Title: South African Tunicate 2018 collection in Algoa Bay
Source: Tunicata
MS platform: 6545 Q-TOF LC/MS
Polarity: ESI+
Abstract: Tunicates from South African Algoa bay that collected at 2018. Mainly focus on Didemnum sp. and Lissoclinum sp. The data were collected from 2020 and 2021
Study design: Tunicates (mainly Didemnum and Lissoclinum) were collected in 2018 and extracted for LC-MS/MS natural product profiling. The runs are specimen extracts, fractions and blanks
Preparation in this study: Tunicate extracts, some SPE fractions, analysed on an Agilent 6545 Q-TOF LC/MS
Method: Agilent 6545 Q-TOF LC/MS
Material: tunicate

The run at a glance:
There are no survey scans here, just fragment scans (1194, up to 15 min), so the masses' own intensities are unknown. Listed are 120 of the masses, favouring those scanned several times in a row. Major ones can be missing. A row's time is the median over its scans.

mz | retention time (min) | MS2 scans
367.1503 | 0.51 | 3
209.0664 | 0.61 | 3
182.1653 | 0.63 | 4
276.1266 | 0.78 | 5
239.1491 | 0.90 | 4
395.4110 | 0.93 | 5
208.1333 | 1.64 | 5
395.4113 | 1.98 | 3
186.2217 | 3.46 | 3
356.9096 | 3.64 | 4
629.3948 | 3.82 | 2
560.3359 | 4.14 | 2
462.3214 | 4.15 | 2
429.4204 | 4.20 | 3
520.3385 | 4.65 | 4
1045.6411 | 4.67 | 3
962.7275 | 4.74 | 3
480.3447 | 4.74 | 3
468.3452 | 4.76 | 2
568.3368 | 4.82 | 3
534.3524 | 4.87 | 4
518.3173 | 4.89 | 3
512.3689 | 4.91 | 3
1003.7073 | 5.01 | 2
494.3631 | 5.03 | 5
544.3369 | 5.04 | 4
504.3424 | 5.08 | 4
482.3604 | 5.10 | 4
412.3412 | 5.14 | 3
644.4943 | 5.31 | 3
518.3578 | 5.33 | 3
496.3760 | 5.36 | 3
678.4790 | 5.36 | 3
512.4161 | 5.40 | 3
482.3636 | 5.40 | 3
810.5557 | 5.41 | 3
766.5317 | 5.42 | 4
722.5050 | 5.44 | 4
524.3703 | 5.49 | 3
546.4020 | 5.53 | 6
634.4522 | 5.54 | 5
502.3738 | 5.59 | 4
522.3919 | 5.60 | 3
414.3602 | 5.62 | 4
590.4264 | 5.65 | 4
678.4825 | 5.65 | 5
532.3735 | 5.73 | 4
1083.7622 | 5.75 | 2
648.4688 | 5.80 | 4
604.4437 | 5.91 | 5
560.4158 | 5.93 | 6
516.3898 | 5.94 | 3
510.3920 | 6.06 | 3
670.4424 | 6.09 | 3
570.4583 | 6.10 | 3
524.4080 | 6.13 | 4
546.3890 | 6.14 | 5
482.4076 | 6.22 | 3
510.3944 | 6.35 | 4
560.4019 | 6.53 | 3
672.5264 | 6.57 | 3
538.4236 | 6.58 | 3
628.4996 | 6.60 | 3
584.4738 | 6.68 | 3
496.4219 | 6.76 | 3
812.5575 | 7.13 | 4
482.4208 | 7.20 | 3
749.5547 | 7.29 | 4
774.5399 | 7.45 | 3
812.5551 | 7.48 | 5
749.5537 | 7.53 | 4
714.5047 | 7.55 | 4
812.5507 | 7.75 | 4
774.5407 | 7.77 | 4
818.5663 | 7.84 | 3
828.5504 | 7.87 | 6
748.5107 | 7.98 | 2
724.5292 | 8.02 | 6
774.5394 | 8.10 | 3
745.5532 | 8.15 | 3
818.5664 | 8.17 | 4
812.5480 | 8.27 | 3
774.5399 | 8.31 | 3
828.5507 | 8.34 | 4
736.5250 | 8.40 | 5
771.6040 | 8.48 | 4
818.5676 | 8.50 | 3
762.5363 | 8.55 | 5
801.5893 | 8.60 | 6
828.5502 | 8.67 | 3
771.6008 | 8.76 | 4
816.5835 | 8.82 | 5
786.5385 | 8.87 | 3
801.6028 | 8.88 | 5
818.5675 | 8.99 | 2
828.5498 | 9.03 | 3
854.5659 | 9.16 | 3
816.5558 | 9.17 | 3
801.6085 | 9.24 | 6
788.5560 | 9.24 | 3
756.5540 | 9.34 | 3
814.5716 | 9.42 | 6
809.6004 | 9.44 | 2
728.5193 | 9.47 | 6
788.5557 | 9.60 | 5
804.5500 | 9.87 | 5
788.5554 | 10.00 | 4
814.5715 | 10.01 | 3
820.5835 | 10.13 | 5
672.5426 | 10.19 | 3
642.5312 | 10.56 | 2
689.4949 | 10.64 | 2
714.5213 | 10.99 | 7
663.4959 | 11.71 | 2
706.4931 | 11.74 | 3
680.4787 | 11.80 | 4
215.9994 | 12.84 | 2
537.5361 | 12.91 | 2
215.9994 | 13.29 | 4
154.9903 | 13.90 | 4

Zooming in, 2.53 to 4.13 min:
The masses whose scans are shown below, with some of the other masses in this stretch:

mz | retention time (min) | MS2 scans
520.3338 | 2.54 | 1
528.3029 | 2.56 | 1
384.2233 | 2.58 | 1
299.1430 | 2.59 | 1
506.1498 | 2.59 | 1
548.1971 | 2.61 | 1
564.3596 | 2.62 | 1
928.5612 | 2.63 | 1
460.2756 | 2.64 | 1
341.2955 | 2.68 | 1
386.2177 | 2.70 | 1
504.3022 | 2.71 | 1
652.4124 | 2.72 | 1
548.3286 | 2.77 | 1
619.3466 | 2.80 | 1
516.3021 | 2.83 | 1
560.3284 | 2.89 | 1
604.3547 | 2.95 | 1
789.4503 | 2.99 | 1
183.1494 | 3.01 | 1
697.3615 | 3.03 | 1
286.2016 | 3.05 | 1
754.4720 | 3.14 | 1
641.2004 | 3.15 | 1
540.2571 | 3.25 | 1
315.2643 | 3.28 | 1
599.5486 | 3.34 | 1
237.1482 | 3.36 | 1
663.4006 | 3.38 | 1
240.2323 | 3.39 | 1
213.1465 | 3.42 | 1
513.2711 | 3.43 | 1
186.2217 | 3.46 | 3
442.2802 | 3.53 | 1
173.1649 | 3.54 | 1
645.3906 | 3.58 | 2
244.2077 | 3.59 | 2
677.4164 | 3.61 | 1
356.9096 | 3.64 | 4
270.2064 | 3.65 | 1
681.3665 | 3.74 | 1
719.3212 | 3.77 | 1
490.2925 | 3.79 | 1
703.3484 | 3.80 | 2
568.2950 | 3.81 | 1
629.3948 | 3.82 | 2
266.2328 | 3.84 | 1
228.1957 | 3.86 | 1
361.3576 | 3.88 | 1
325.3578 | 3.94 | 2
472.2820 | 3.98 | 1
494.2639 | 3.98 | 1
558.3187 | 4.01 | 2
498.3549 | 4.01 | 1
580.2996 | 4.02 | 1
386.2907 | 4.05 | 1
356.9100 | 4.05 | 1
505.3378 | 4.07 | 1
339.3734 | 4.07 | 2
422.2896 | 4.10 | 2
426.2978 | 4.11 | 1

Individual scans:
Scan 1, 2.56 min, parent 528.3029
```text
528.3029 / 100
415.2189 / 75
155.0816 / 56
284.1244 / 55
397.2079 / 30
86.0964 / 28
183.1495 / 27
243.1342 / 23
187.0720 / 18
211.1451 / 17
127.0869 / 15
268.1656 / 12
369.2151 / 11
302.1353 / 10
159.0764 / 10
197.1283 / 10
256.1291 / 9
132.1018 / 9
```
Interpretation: By mass alone: 159.0764 C6H11N2O3+, 127.0869 C6H11N2O+, 86.0964 C5H12N+. Formula: undetermined. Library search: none.

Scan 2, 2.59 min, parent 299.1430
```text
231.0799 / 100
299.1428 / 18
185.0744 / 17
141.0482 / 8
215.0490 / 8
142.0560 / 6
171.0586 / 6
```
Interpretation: Losses from the precursor: C5H8 to 231.0799. Formula candidates: C14H23N2O3S+, score 0.47. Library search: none.

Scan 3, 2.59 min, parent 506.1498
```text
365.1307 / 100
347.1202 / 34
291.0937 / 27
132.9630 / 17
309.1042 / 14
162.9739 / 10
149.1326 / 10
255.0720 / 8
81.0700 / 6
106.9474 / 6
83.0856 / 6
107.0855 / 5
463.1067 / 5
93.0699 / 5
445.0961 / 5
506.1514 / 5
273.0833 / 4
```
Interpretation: Formula candidates: C20H28NO14+, score 0.81. Assuming C20H28NO14+: assigned product ions: 463.1067 C18H23O14+, 445.0961 C18H21O13+, 347.1202 C11H23O12+, 291.0937 C8H19O11+, 273.0833 C8H17O10+, 255.0720 C8H15O9+, 149.1326 C11H17+, 107.0855 C8H11+, 93.0699 C7H9+, 83.0856 C6H11+, 81.0700 C6H9+. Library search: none.

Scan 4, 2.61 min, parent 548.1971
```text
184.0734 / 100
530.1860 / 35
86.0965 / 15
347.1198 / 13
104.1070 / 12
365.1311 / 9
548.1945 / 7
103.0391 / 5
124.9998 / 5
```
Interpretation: Losses from the precursor: H2O to 530.1860. Formula candidates: C23H34NO14+, score 0.79. Assuming C23H34NO14+: peaks explained: 530.1860 C23H32NO13+, 347.1198 C11H23O12+, 104.1070 C5H14NO+, 103.0391 C4H7O3+, 86.0965 C5H12N+. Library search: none.

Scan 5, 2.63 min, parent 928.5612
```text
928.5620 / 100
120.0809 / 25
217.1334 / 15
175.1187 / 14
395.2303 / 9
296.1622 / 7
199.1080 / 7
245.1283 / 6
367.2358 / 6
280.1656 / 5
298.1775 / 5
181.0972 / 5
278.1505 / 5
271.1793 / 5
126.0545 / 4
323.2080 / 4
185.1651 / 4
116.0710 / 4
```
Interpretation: By mass alone: 120.0809 C8H10N+, 116.0710 C5H10NO2+. Formula: undetermined. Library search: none.

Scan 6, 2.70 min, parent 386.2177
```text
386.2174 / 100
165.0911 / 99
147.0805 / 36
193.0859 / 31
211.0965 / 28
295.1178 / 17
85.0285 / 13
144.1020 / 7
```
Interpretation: Formula candidates: C19H32NO7+, score 0.70. Assuming C19H32NO7+: assigned product ions: 211.0965 C11H15O4+, 193.0859 C11H13O3+, 165.0911 C10H13O2+, 147.0805 C10H11O+, 85.0285 C4H5O2+. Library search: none.

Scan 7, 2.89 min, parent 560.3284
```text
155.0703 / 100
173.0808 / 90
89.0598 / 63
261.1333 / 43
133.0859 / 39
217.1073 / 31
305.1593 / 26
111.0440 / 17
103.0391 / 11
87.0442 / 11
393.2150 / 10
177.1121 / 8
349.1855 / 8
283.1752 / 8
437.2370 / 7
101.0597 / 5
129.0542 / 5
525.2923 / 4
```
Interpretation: [M+NH4]+ of C24H46O13; a weak lead is O=C(O)CCCCC(=O)OCCOCCOCCOCCOCCOCCOCCOCCOCCO or something close to it. (p = 0.51).
Candidates for C24H46O13 [M+NH4]+, with the chance of each: 0.41 O=C(O)CCCCC(=O)OCCOCCOCCOCCOCCOCCOCCOCCOCCO; 0.59 not listed
Assigned peaks: m/z 525.2923 C24H45O12+ (loss of H2O + NH3); m/z 305.1593 C14H25O7+; m/z 283.1752 C12H27O7+; m/z 261.1333 C12H21O6+; m/z 217.1073 C10H17O5+; m/z 177.1121 C8H17O4+; m/z 173.0808 C8H13O4+; m/z 155.0703 C8H11O3+; m/z 133.0859 C6H13O3+; m/z 129.0542 C6H9O3+; m/z 111.0440 C6H7O2+; m/z 103.0391 C4H7O3+; m/z 101.0597 C5H9O2+; m/z 89.0598 C4H9O2+; m/z 87.0442 C4H7O2+

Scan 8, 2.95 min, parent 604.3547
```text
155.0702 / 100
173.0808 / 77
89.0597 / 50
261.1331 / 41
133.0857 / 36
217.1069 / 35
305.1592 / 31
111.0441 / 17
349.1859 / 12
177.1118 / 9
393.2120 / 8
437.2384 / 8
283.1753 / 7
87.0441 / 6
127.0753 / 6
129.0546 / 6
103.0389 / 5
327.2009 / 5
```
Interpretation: [M+NH4]+ of C26H50O14; a weak lead is O=C(O)CCCCC(=O)OCCOCCOCCOCCOCCOCCOCCOCCOCCOCCO or something close to it. (p = 0.51).
Candidates for C26H50O14 [M+NH4]+, with the chance of each: 0.43 O=C(O)CCCCC(=O)OCCOCCOCCOCCOCCOCCOCCOCCOCCOCCO; 0.57 not listed
Assigned peaks: m/z 327.2009 C14H31O8+; m/z 305.1592 C14H25O7+; m/z 283.1753 C12H27O7+; m/z 261.1331 C12H21O6+; m/z 217.1069 C10H17O5+; m/z 177.1118 C8H17O4+; m/z 173.0808 C8H13O4+; m/z 155.0702 C8H11O3+; m/z 133.0857 C6H13O3+; m/z 129.0546 C6H9O3+; m/z 127.0753 C7H11O2+; m/z 111.0441 C6H7O2+; m/z 103.0389 C4H7O3+; m/z 89.0597 C4H9O2+; m/z 87.0441 C4H7O2+

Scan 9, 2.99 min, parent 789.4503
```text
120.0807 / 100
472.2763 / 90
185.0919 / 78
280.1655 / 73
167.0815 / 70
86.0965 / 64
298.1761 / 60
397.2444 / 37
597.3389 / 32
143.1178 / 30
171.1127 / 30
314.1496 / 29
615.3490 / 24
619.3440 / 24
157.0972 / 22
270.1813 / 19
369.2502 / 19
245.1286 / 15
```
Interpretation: Ion C38H61N8O10+, likely [M+H]+ of C38H60N8O10; structure open. (p = 0.88).
Assigned peaks: m/z 472.2763 C21H38N5O7+; m/z 314.1496 C17H20N3O3+; m/z 280.1655 C14H22N3O3+; m/z 270.1813 C13H24N3O3+; m/z 245.1286 C14H17N2O2+; m/z 185.0919 C8H13N2O3+; m/z 171.1127 C8H15N2O2+; m/z 167.0815 C8H11N2O2+; m/z 157.0972 C7H13N2O2+; m/z 143.1178 C7H15N2O+; m/z 120.0807 C8H10N+; m/z 86.0965 C5H12N+

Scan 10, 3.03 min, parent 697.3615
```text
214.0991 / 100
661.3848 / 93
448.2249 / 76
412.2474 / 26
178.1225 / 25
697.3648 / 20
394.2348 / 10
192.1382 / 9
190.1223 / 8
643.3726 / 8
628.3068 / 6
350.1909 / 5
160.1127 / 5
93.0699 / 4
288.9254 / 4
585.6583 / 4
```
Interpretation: Losses from the precursor: HCl to 661.3848. By mass alone: 160.1127 C11H14N+. Formula: undetermined. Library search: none.

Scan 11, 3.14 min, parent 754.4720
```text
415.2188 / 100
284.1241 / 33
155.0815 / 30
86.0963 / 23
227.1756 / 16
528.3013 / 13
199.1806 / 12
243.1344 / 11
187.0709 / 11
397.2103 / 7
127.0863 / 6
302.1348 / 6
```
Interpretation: Ion C36H64N7O10+, likely [M+H]+ of C36H63N7O10; structure open. (p = 0.89).
Assigned peaks: m/z 415.2188 C18H31N4O7+; m/z 227.1756 C12H23N2O2+; m/z 199.1806 C11H23N2O+; m/z 187.0709 C7H11N2O4+; m/z 155.0815 C7H11N2O2+; m/z 127.0863 C6H11N2O+; m/z 86.0963 C5H12N+

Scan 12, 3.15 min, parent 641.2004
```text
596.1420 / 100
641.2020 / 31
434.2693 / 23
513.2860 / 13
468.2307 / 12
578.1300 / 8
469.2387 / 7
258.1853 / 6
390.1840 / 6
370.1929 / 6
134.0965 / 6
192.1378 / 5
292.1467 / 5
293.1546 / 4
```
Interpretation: Losses from the precursor: C2H7N to 596.1420. By mass alone: 134.0965 C9H12N+. Formula: undetermined. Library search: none.

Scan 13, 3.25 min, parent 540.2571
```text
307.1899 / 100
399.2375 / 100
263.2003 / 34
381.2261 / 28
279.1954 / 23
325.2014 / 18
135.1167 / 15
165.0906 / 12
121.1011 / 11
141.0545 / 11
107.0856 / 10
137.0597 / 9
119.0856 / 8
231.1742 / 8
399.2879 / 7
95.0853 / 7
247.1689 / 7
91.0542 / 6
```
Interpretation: Losses from the precursor: C2H8NO4P to 399.2375. By mass alone: 135.1167 C10H15+, 121.1011 C9H13+, 119.0856 C9H11+, 107.0856 C8H11+, 95.0853 C7H11+, 91.0542 C7H7+. Formula candidates: C23H43NO11P+, score 0.24. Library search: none.

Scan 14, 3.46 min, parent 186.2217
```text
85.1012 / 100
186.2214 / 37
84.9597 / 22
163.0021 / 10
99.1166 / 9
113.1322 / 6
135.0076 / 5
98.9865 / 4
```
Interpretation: Ion formula C12H28N+; adduct and structure open. (p = 0.99). Class: Organonitrogen compounds.
Assigned peaks: m/z 186.2214 C12H28N+ (precursor); m/z 113.1322 C8H17+ (loss of C4H11N); m/z 99.1166 C7H15+ (loss of C5H13N); m/z 85.1012 C6H13+

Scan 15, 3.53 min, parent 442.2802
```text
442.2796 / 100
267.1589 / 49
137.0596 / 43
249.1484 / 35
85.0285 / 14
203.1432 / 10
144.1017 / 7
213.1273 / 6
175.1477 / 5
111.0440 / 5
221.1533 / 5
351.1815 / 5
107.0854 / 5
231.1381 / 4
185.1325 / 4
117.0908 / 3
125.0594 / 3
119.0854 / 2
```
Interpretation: Ion formula probably C23H40NO7+. (p = 0.55).
Assigned peaks: m/z 442.2796 C23H40NO7+ (precursor); m/z 267.1589 C15H23O4+; m/z 249.1484 C15H21O3+; m/z 231.1381 C15H19O2+; m/z 221.1533 C14H21O2+; m/z 213.1273 C15H17O+; m/z 203.1432 C14H19O+; m/z 185.1325 C14H17+; m/z 175.1477 C13H19+; m/z 144.1017 C7H14NO2+; m/z 137.0596 C8H9O2+; m/z 125.0594 C7H9O2+; m/z 119.0854 C9H11+; m/z 117.0908 C6H13O2+; m/z 111.0440 C6H7O2+; m/z 107.0854 C8H11+; m/z 85.0285 C4H5O2+

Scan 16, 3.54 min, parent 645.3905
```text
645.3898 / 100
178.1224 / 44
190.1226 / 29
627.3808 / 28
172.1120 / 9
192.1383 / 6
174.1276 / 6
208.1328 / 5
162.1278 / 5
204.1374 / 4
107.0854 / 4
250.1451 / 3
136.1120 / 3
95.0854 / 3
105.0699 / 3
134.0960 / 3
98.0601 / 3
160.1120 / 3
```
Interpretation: Losses from the precursor: H2O to 627.3808. By mass alone: 174.1276 C12H16N+, 172.1120 C12H14N+, 162.1278 C11H16N+, 160.1120 C11H14N+, 136.1120 C9H14N+, 134.0960 C9H12N+, 107.0854 C8H11+, 105.0699 C8H9+, 95.0854 C7H11+. Formula candidates: C39H53N2O6+, score 0.31. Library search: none.

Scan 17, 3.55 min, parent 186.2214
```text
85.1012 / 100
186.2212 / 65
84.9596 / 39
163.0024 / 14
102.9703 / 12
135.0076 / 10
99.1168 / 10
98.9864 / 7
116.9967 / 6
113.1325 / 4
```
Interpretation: Ion formula C12H28N+; adduct and structure open. (p = 0.99).
Assigned peaks: m/z 186.2212 C12H28N+ (precursor); m/z 113.1325 C8H17+ (loss of C4H11N); m/z 99.1168 C7H15+ (loss of C5H13N); m/z 85.1012 C6H13+

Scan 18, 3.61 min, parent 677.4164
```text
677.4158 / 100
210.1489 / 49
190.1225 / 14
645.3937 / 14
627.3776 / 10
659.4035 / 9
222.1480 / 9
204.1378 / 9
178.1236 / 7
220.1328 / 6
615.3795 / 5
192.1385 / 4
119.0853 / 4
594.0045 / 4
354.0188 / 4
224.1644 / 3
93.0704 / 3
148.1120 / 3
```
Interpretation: Losses from the precursor: H2O to 659.4035. By mass alone: 148.1120 C10H14N+, 119.0853 C9H11+, 93.0704 C7H9+. Formula candidates: C40H57N2O7+, score 0.28. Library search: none.

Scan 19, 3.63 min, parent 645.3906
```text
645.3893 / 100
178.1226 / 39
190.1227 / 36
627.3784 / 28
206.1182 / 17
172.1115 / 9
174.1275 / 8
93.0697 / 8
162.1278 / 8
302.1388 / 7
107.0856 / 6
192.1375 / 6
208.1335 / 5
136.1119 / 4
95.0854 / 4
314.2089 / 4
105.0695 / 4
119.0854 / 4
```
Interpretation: Losses from the precursor: H2O to 627.3784. By mass alone: 174.1275 C12H16N+, 172.1115 C12H14N+, 162.1278 C11H16N+, 136.1119 C9H14N+, 119.0854 C9H11+, 107.0856 C8H11+, 105.0695 C8H9+, 95.0854 C7H11+, 93.0697 C7H9+. Formula candidates: C39H53N2O6+, score 0.31. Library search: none.

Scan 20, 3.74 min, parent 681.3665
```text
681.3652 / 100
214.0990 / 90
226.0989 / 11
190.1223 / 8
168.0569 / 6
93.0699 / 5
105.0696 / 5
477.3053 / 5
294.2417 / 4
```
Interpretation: By mass alone: 105.0696 C8H9+, 93.0699 C7H9+. Formula: undetermined. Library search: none.

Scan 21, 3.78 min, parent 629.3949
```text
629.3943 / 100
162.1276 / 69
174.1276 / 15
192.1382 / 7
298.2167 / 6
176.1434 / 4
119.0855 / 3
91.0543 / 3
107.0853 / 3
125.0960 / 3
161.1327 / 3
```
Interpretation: By mass alone: 174.1276 C12H16N+, 162.1276 C11H16N+, 119.0855 C9H11+. Formula: undetermined. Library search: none.

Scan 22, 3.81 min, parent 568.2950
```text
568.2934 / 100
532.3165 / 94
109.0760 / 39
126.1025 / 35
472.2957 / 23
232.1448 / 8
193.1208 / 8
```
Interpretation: Losses from the precursor: HCl to 532.3165. By mass alone: 109.0760 C6H9N2+. Formula: undetermined. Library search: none.

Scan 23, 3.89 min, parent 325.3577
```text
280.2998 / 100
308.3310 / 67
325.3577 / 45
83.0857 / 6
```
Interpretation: [M+H]+ of C21H44N2; a weak lead is N-Oleyl-1,3-propanediamine, CCCCCCCCC=CCCCCCCCCNCCCN or something close to it. (p = 0.62). Class: Organonitrogen compounds.
Assigned peaks: m/z 325.3577 C21H45N2+ (precursor); m/z 308.3310 C21H42N+ (loss of NH3); m/z 280.2998 C19H38N+ (loss of C2H7N); m/z 83.0857 C6H11+

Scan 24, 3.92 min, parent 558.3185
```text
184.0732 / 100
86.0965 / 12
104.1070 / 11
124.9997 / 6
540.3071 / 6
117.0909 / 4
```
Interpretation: Tentatively the lipid LPC 20:5;O (C28H48NO8P, [M+H]+). (p = 0.66).
Assigned peaks: m/z 540.3071 C28H47NO7P+ (loss of H2O); m/z 124.9997 C2H6O4P+; m/z 117.0909 C6H13O2+; m/z 104.1070 C5H14NO+; m/z 86.0965 C5H12N+

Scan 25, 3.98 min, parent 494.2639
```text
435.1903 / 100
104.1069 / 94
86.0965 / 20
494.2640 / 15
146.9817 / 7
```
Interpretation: Losses from the precursor: C3H9N to 435.1903. By mass alone: 104.1069 C5H14NO+, 86.0965 C5H12N+. Formula: undetermined. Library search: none.

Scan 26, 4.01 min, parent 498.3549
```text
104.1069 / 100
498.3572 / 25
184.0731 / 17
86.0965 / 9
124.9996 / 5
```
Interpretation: Ion C24H53NO7P+, likely [M+H]+ of C24H52NO7P; structure open. (p = 0.97).
Assigned peaks: m/z 498.3572 C24H53NO7P+ (precursor); m/z 124.9996 C2H6O4P+; m/z 104.1069 C5H14NO+; m/z 86.0965 C5H12N+

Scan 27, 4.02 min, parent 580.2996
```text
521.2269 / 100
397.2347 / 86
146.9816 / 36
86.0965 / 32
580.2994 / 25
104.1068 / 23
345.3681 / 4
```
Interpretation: Appears at about the same time as scan 24, and the two masses fit one molecule, C28H48NO8P, as [M+H]+ there and [M+Na]+ here. Tentatively the lipid LPC 20:5;O (C28H48NO8P, [M+Na]+). (p = 0.81).
Assigned peaks: m/z 580.2994 C28H48NNaO8P+ (precursor); m/z 521.2269 C25H39NaO8P+ (loss of C3H9N); m/z 146.9816 C2H5NaO4P+; m/z 104.1068 C5H14NO+; m/z 86.0965 C5H12N+

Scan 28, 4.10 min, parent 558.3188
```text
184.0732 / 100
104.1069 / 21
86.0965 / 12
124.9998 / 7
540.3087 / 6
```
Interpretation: Tentatively the lipid LPC 20:5;O (C28H48NO8P, [M+H]+). (p = 0.67).
Assigned peaks: m/z 540.3087 C28H47NO7P+ (loss of H2O); m/z 124.9998 C2H6O4P+; m/z 104.1069 C5H14NO+; m/z 86.0965 C5H12N+

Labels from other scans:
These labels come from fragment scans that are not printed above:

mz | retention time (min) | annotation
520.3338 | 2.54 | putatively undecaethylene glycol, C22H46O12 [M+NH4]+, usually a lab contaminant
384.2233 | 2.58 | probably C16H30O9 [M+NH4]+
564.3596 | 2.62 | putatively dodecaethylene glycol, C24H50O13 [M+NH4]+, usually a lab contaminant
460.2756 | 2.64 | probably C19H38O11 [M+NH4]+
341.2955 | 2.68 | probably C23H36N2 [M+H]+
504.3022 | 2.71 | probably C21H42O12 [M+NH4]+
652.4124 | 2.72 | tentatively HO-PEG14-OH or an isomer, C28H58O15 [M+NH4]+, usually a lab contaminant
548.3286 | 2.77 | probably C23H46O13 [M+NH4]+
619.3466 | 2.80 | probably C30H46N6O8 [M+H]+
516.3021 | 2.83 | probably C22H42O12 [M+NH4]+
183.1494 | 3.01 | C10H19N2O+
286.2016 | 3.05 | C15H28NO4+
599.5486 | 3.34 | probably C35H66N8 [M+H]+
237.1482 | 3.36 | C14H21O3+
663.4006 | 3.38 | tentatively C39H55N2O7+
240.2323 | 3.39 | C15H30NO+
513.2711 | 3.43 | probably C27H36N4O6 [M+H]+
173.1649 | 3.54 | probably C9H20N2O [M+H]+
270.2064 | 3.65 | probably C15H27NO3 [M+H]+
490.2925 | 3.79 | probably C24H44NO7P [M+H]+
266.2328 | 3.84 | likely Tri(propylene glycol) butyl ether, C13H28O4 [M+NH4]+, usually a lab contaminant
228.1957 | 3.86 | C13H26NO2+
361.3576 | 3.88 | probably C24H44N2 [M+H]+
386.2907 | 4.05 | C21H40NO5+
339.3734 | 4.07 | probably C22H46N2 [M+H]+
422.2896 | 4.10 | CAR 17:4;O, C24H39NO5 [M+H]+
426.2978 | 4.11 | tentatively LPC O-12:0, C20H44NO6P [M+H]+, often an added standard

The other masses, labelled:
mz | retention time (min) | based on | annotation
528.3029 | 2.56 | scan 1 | unlabelled
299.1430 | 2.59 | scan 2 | unlabelled
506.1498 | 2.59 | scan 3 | unlabelled
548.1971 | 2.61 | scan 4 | unlabelled
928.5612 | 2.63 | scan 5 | unlabelled
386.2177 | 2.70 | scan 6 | unlabelled
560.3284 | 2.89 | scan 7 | tentatively O=C(O)CCCCC(=O)OCCOCCOCCOCCOCCOCCOCCOCCOCCO or an isomer, C24H46O13 [M+NH4]+, usually a lab contaminant
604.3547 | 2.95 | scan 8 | tentatively O=C(O)CCCCC(=O)OCCOCCOCCOCCOCCOCCOCCOCCOCCOCCO or an isomer, C26H50O14 [M+NH4]+, usually a lab contaminant
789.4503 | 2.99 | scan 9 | probably C38H60N8O10 [M+H]+
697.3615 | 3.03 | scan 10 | unlabelled
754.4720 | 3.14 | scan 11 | probably C36H63N7O10 [M+H]+
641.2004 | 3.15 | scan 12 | unlabelled
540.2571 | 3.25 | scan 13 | unlabelled
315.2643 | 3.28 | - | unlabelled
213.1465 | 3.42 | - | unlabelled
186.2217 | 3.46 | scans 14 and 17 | C12H28N+
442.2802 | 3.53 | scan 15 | tentatively C23H40NO7+
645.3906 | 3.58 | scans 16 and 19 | unlabelled
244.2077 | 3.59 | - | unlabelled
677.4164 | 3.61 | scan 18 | unlabelled
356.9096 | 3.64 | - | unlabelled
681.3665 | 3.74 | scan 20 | unlabelled
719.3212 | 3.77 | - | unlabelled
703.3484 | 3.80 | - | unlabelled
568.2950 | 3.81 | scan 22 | unlabelled
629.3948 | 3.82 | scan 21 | unlabelled
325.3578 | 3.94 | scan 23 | tentatively N-Oleyl-1,3-propanediamine or an isomer, C21H44N2 [M+H]+, usually a lab contaminant
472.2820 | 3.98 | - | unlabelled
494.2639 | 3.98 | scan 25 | unlabelled
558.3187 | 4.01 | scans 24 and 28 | tentatively LPC 20:5;O, C28H48NO8P [M+H]+
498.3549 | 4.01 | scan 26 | probably C24H52NO7P [M+H]+
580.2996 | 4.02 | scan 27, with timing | probably [M+Na]+ of the molecule that gives 558.3187 (tentatively LPC 20:5;O)
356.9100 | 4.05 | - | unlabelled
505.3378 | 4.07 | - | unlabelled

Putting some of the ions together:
- At 4.01 min, 2 masses probably come from one molecule, tentatively LPC 20:5;O (C28H48NO8P): 558.3187 [M+H]+ and 580.2996 [M+Na]+.